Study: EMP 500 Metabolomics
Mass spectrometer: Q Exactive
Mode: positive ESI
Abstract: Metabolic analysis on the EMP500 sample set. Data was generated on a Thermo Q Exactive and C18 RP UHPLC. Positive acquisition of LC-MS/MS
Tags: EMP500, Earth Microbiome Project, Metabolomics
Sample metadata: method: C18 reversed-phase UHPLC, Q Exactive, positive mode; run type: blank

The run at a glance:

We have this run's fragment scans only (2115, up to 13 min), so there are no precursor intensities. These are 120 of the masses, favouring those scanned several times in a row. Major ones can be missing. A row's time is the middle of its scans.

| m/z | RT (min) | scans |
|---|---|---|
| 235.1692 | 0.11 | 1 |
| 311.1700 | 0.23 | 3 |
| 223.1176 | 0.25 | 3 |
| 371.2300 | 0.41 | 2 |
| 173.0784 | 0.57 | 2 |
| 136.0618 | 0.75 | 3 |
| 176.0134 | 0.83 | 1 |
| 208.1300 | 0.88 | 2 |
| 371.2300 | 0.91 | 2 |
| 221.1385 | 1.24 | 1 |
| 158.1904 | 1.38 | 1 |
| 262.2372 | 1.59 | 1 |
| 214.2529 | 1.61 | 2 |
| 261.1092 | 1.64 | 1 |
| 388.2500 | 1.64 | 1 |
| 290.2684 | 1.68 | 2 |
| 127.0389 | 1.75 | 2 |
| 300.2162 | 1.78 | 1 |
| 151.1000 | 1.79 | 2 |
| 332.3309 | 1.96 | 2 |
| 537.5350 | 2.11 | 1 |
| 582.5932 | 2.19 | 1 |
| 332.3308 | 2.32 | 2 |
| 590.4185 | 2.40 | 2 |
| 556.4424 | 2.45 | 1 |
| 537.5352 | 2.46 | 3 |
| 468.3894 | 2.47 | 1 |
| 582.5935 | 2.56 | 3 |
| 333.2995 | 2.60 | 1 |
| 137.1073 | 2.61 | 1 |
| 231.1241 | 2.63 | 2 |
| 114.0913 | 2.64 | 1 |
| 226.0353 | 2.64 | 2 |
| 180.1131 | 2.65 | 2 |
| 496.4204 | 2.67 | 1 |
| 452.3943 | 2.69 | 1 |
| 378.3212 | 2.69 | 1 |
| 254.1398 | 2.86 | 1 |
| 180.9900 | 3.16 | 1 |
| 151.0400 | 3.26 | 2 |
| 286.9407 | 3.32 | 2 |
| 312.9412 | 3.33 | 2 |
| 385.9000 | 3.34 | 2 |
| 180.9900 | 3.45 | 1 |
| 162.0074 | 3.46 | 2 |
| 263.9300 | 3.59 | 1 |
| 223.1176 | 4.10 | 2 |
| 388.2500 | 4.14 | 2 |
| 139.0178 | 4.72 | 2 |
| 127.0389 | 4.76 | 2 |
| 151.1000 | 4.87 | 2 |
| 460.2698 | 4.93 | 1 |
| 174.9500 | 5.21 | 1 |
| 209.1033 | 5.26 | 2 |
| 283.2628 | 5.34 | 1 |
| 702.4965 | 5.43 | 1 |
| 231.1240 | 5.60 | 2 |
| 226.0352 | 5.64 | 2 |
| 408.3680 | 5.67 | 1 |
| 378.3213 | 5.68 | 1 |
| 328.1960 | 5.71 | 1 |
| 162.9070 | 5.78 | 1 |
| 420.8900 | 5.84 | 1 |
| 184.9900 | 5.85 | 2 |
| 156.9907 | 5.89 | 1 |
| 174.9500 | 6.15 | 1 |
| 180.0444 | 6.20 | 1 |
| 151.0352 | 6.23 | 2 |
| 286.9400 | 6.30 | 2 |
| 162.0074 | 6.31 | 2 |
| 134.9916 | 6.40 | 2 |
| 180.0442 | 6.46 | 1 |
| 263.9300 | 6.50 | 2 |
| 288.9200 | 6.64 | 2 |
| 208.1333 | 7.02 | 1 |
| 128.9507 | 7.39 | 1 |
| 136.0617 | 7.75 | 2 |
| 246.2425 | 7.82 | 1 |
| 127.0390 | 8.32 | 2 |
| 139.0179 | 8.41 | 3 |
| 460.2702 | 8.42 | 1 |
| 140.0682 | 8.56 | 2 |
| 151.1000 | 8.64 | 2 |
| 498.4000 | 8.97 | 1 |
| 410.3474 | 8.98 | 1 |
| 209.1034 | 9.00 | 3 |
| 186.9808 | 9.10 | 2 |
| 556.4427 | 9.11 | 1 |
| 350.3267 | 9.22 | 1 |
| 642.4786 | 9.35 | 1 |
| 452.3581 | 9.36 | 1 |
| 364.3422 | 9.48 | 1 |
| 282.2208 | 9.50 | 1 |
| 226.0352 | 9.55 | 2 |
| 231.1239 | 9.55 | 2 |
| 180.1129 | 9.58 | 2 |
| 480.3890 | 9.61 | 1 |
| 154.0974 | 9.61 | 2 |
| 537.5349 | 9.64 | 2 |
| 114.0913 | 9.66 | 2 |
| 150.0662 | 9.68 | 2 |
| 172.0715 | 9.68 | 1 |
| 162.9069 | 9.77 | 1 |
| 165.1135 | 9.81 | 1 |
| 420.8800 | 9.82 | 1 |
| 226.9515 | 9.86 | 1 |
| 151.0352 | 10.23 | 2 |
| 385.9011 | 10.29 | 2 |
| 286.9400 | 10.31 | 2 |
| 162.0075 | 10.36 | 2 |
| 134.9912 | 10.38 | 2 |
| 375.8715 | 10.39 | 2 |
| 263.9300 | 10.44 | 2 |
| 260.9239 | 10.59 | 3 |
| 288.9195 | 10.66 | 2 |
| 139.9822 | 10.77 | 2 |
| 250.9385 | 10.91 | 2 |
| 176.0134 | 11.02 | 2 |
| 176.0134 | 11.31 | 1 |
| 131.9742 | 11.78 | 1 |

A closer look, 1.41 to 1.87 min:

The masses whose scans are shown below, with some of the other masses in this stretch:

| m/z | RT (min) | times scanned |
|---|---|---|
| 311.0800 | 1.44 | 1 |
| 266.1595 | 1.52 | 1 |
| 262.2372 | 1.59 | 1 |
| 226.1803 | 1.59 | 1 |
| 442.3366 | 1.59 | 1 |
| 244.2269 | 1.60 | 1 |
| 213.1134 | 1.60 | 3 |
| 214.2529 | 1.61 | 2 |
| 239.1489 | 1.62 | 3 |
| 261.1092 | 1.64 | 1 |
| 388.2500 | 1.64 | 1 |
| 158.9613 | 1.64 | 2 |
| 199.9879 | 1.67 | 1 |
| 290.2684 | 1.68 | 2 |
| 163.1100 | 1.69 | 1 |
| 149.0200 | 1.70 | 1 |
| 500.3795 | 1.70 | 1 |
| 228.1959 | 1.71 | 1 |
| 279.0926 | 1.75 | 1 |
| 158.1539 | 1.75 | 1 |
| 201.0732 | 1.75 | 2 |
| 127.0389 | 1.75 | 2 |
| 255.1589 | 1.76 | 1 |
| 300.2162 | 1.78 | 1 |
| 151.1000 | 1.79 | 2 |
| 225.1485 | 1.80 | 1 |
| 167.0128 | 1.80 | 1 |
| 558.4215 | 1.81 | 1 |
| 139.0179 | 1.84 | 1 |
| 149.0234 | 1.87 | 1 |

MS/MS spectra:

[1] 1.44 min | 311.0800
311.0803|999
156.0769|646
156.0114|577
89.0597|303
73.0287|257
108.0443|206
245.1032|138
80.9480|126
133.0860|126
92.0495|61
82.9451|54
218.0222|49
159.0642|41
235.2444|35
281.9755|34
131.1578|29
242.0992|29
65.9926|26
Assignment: Tentatively Sulfadimethoxine, COc1cc(NS(=O)(=O)c2ccc(N)cc2)nc(OC)n1 (C12H14N4O4S, [M+H]+).
Candidates for C12H14N4O4S [M+H]+, with the chance of each: Sulfadimethoxine, COc1cc(NS(=O)(=O)c2ccc(N)cc2)nc(OC)n1 0.62 | sulphamoprine, COc1cc(OC)nc(NS(=O)(=O)c2ccc(N)cc2)n1 0.22 | Sulfadoxine, COc1ncnc(NS(=O)(=O)c2ccc(N)cc2)c1OC 0.07 | none of these 0.09
Fragment ions: 73.0287 = C3H5O2+ | 89.0597 = C4H9O2+ | 92.0495 = C6H6N+ | 108.0443 = C6H6NO+ | 156.0114 = C6H6NO2S+ | 156.0769 = C6H10N3O2+ | 218.0222 = C6H8N3O4S+ | 245.1032 = C12H13N4O2+ | 311.0803 = C12H15N4O4S+ precursor

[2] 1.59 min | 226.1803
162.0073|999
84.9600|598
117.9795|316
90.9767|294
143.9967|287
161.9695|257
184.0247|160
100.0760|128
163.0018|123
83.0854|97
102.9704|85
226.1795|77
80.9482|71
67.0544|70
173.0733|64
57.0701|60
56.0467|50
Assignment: Ion formula probably C13H24NO2+. A better scan would help confirm this. Much of the strong signal is not assigned to this ion.

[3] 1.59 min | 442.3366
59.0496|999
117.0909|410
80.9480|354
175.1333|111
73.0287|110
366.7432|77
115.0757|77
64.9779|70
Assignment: Likely PPG (7), CC(O)COC(C)COC(C)COC(C)COC(C)COC(C)COC(C)CO (C21H44O8, [M+NH4]+).
Candidates for C21H44O8 [M+NH4]+, with the chance of each: PPG (7), CC(O)COC(C)COC(C)COC(C)COC(C)COC(C)COC(C)CO 0.82 | CC(O)COCC(C)OCC(C)OCC(C)OCC(C)OCC(C)OCC(C)O 0.03 | none of these 0.15
Fragment ions: 59.0496 = C3H7O+ | 73.0287 = C3H5O2+ | 115.0757 = C6H11O2+ | 117.0909 = C6H13O2+ | 175.1333 = C9H19O3+

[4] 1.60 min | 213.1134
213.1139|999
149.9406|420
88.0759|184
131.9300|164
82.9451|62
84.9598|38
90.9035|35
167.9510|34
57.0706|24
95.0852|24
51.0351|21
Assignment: Reads as inorganic or metal-containing ion.

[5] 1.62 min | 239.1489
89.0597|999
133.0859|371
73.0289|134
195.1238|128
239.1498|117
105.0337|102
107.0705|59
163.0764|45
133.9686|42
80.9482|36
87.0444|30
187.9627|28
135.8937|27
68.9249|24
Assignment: Likely pentaethylene glycol, OCCOCCOCCOCCOCCO (C10H22O6, [M+H]+).
Candidates for C10H22O6 [M+H]+, with the chance of each: pentaethylene glycol, OCCOCCOCCOCCOCCO 0.86 | none of these 0.14
Fragment ions: 73.0289 = C3H5O2+ | 89.0597 = C4H9O2+ | 105.0337 = C7H5O+ | 107.0705 = C4H11O3+ | 133.0859 = C6H13O3+ | 195.1238 = C8H19O5+ | 239.1498 = C10H23O6+ precursor

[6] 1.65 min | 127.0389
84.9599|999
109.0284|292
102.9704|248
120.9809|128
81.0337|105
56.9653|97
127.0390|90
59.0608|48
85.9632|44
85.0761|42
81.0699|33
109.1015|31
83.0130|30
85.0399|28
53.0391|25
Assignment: Ion formula probably C6H7O3+. Much of the strong signal is not assigned to this ion.

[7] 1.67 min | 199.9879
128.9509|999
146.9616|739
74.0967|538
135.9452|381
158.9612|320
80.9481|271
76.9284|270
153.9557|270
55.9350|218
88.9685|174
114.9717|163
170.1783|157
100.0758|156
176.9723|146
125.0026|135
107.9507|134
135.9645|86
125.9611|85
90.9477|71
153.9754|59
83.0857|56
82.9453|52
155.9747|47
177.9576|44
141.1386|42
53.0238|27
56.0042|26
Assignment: Reads as inorganic or metal-containing ion.

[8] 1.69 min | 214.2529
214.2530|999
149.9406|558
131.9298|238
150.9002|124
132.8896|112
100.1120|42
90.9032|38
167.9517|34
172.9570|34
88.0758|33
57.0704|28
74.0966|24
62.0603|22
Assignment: Ion formula probably C14H32N+.

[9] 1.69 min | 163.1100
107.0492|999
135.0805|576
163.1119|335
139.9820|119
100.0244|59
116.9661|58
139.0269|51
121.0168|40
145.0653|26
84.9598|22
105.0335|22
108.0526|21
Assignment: Ion C11H15O+, likely [M+H]+ of C11H14O; structure open.
Fragment ions: 107.0492 = C7H7O+ | 135.0805 = C9H11O+ | 163.1119 = C11H15O+ precursor

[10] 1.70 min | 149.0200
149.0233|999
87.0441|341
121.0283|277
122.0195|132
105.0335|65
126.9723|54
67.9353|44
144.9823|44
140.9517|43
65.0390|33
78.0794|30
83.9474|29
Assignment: Low-mass fragments fit 65.0390 C5H5+. Formula: undetermined. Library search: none.

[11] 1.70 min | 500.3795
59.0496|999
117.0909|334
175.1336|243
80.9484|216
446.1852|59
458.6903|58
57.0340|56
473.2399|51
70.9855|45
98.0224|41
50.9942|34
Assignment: Tentatively PPG (8), CC(O)COC(C)COC(C)COC(C)COC(C)COC(C)COC(C)COC(C)CO (C24H50O9, [M+NH4]+). Likely class: Organooxygen compounds.
Candidates for C24H50O9 [M+NH4]+, with the chance of each: PPG (8), CC(O)COC(C)COC(C)COC(C)COC(C)COC(C)COC(C)COC(C)CO 0.70 | CC(O)COC(C)COC(C)COC(C)COCC(C)OCC(C)OCC(C)OCC(C)O 0.06 | none of these 0.24
Fragment ions: 57.0340 = C3H5O+ | 59.0496 = C3H7O+ | 117.0909 = C6H13O2+ | 175.1336 = C9H19O3+

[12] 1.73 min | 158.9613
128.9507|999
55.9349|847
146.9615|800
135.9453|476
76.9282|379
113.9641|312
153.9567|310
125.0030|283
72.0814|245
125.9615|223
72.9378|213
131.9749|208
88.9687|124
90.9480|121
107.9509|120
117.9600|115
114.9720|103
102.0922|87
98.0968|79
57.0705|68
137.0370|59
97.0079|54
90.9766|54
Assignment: Reads as salt cluster ion.

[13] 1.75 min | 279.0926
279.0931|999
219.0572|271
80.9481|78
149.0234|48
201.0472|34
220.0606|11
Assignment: Ion formula probably C18H16OP+.

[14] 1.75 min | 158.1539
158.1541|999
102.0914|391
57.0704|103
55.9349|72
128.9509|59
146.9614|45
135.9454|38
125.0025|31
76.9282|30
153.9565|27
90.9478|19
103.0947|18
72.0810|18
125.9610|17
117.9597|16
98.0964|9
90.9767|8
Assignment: Ion C9H20NO+, likely [M+H]+ of C9H19NO; structure open.
Candidates for C9H19NO [M+H]+, with the chance of each: 3-methyl-N-(2-methylpropyl)butanamide, CC(C)CNC(=O)CC(C)C 0.06 | N-(2-methylpropyl)pentanamide, CCCCC(=O)NCC(C)C 0.06 | N,N-dibutylformamide, CCCCN(C=O)CCCC 0.05 | none of these 0.83
Fragment ions: 57.0704 = C4H9+ | 72.0810 = C4H10N+ | 102.0914 = C5H12NO+ | 158.1541 = C9H20NO+ precursor

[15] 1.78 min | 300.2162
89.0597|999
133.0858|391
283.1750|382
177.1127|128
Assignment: Ion formula probably C16H30NO4+. This spectrum alone may not be enough to confirm it.

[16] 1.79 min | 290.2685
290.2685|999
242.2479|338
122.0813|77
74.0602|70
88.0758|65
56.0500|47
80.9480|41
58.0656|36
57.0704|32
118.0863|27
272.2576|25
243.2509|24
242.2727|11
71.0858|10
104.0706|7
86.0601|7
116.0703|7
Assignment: [M+H]+ of C16H35NO3; a weak lead is N,N-bis(2-hydroxyethyl)dodecan-1-amine oxide, CCCCCCCCCCCC[N+]([O-])(CCO)CCO or something close to it.
Candidates for C16H35NO3 [M+H]+, with the chance of each: N,N-bis(2-hydroxyethyl)dodecan-1-amine oxide, CCCCCCCCCCCC[N+]([O-])(CCO)CCO 0.31 | none of these 0.69
Fragment ions: 56.0500 = C3H6N+ | 57.0704 = C4H9+ | 58.0656 = C3H8N+ | 74.0602 = C3H8NO+ | 88.0758 = C4H10NO+ | 118.0863 = C5H12NO2+ | 122.0813 = C4H12NO3+ | 242.2479 = C15H32NO+ | 272.2576 = C16H34NO2+ | 290.2685 = C16H36NO3+ precursor

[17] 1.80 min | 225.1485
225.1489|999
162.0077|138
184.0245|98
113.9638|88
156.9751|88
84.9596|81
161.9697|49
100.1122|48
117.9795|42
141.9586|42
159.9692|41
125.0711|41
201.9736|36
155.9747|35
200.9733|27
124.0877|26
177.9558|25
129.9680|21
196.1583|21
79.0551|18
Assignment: Ion formula probably C13H21O3+. This spectrum alone may not be enough to confirm it.

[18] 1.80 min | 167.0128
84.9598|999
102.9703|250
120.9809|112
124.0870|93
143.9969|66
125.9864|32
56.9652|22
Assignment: Reads as inorganic or metal-containing ion.

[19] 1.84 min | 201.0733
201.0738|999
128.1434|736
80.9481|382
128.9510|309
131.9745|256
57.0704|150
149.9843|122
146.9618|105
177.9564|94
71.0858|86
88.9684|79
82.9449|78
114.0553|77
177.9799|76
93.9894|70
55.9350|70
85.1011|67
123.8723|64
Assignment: Reads as inorganic or metal-containing ion.

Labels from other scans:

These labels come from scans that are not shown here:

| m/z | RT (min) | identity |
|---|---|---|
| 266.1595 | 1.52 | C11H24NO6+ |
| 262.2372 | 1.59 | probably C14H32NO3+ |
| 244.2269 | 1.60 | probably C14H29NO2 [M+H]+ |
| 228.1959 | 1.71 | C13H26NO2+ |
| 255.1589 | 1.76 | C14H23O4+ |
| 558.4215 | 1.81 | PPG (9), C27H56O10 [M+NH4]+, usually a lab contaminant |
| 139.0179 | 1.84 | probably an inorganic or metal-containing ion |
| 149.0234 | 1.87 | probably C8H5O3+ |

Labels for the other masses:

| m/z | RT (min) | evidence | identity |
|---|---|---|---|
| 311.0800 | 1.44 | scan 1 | tentatively Sulfadimethoxine, C12H14N4O4S [M+H]+, often an added standard |
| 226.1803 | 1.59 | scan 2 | tentatively C13H24NO2+ (the spectrum may be mixed) |
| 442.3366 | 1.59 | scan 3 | likely PPG (7), C21H44O8 [M+NH4]+, usually a lab contaminant |
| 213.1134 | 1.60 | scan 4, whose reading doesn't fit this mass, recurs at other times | no label (perhaps background, or a peak's tail) |
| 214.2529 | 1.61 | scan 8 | tentatively C14H32N+ |
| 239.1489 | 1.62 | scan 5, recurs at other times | likely pentaethylene glycol, C10H22O6 [M+H]+, usually a lab contaminant (perhaps background, or a peak's tail) |
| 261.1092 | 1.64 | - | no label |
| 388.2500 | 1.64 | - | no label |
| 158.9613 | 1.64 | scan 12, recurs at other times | probably a salt cluster ion (perhaps background, or a peak's tail) |
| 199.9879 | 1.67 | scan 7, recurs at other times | probably an inorganic or metal-containing ion (perhaps background, or a peak's tail) |
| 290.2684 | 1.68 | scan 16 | tentatively N,N-bis(2-hydroxyethyl)dodecan-1-amine oxide or an isomer, C16H35NO3 [M+H]+, usually a lab contaminant |
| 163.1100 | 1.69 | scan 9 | probably C11H14O [M+H]+ |
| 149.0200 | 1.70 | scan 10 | no label |
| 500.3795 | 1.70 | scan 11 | tentatively PPG (8), C24H50O9 [M+NH4]+, usually a lab contaminant |
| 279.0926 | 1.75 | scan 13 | tentatively C18H16OP+ |
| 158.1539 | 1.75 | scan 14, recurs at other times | probably C9H19NO [M+H]+ (perhaps background, or a peak's tail) |
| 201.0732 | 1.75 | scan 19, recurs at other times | probably an inorganic or metal-containing ion (perhaps background, or a peak's tail) |
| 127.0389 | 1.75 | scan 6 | tentatively C6H7O3+ (the spectrum may be mixed) |
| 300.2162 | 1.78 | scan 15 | tentatively C16H30NO4+ |
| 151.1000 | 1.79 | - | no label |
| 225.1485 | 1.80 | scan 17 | tentatively C13H21O3+ |
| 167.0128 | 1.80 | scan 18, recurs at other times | probably an inorganic or metal-containing ion (perhaps background, or a peak's tail) |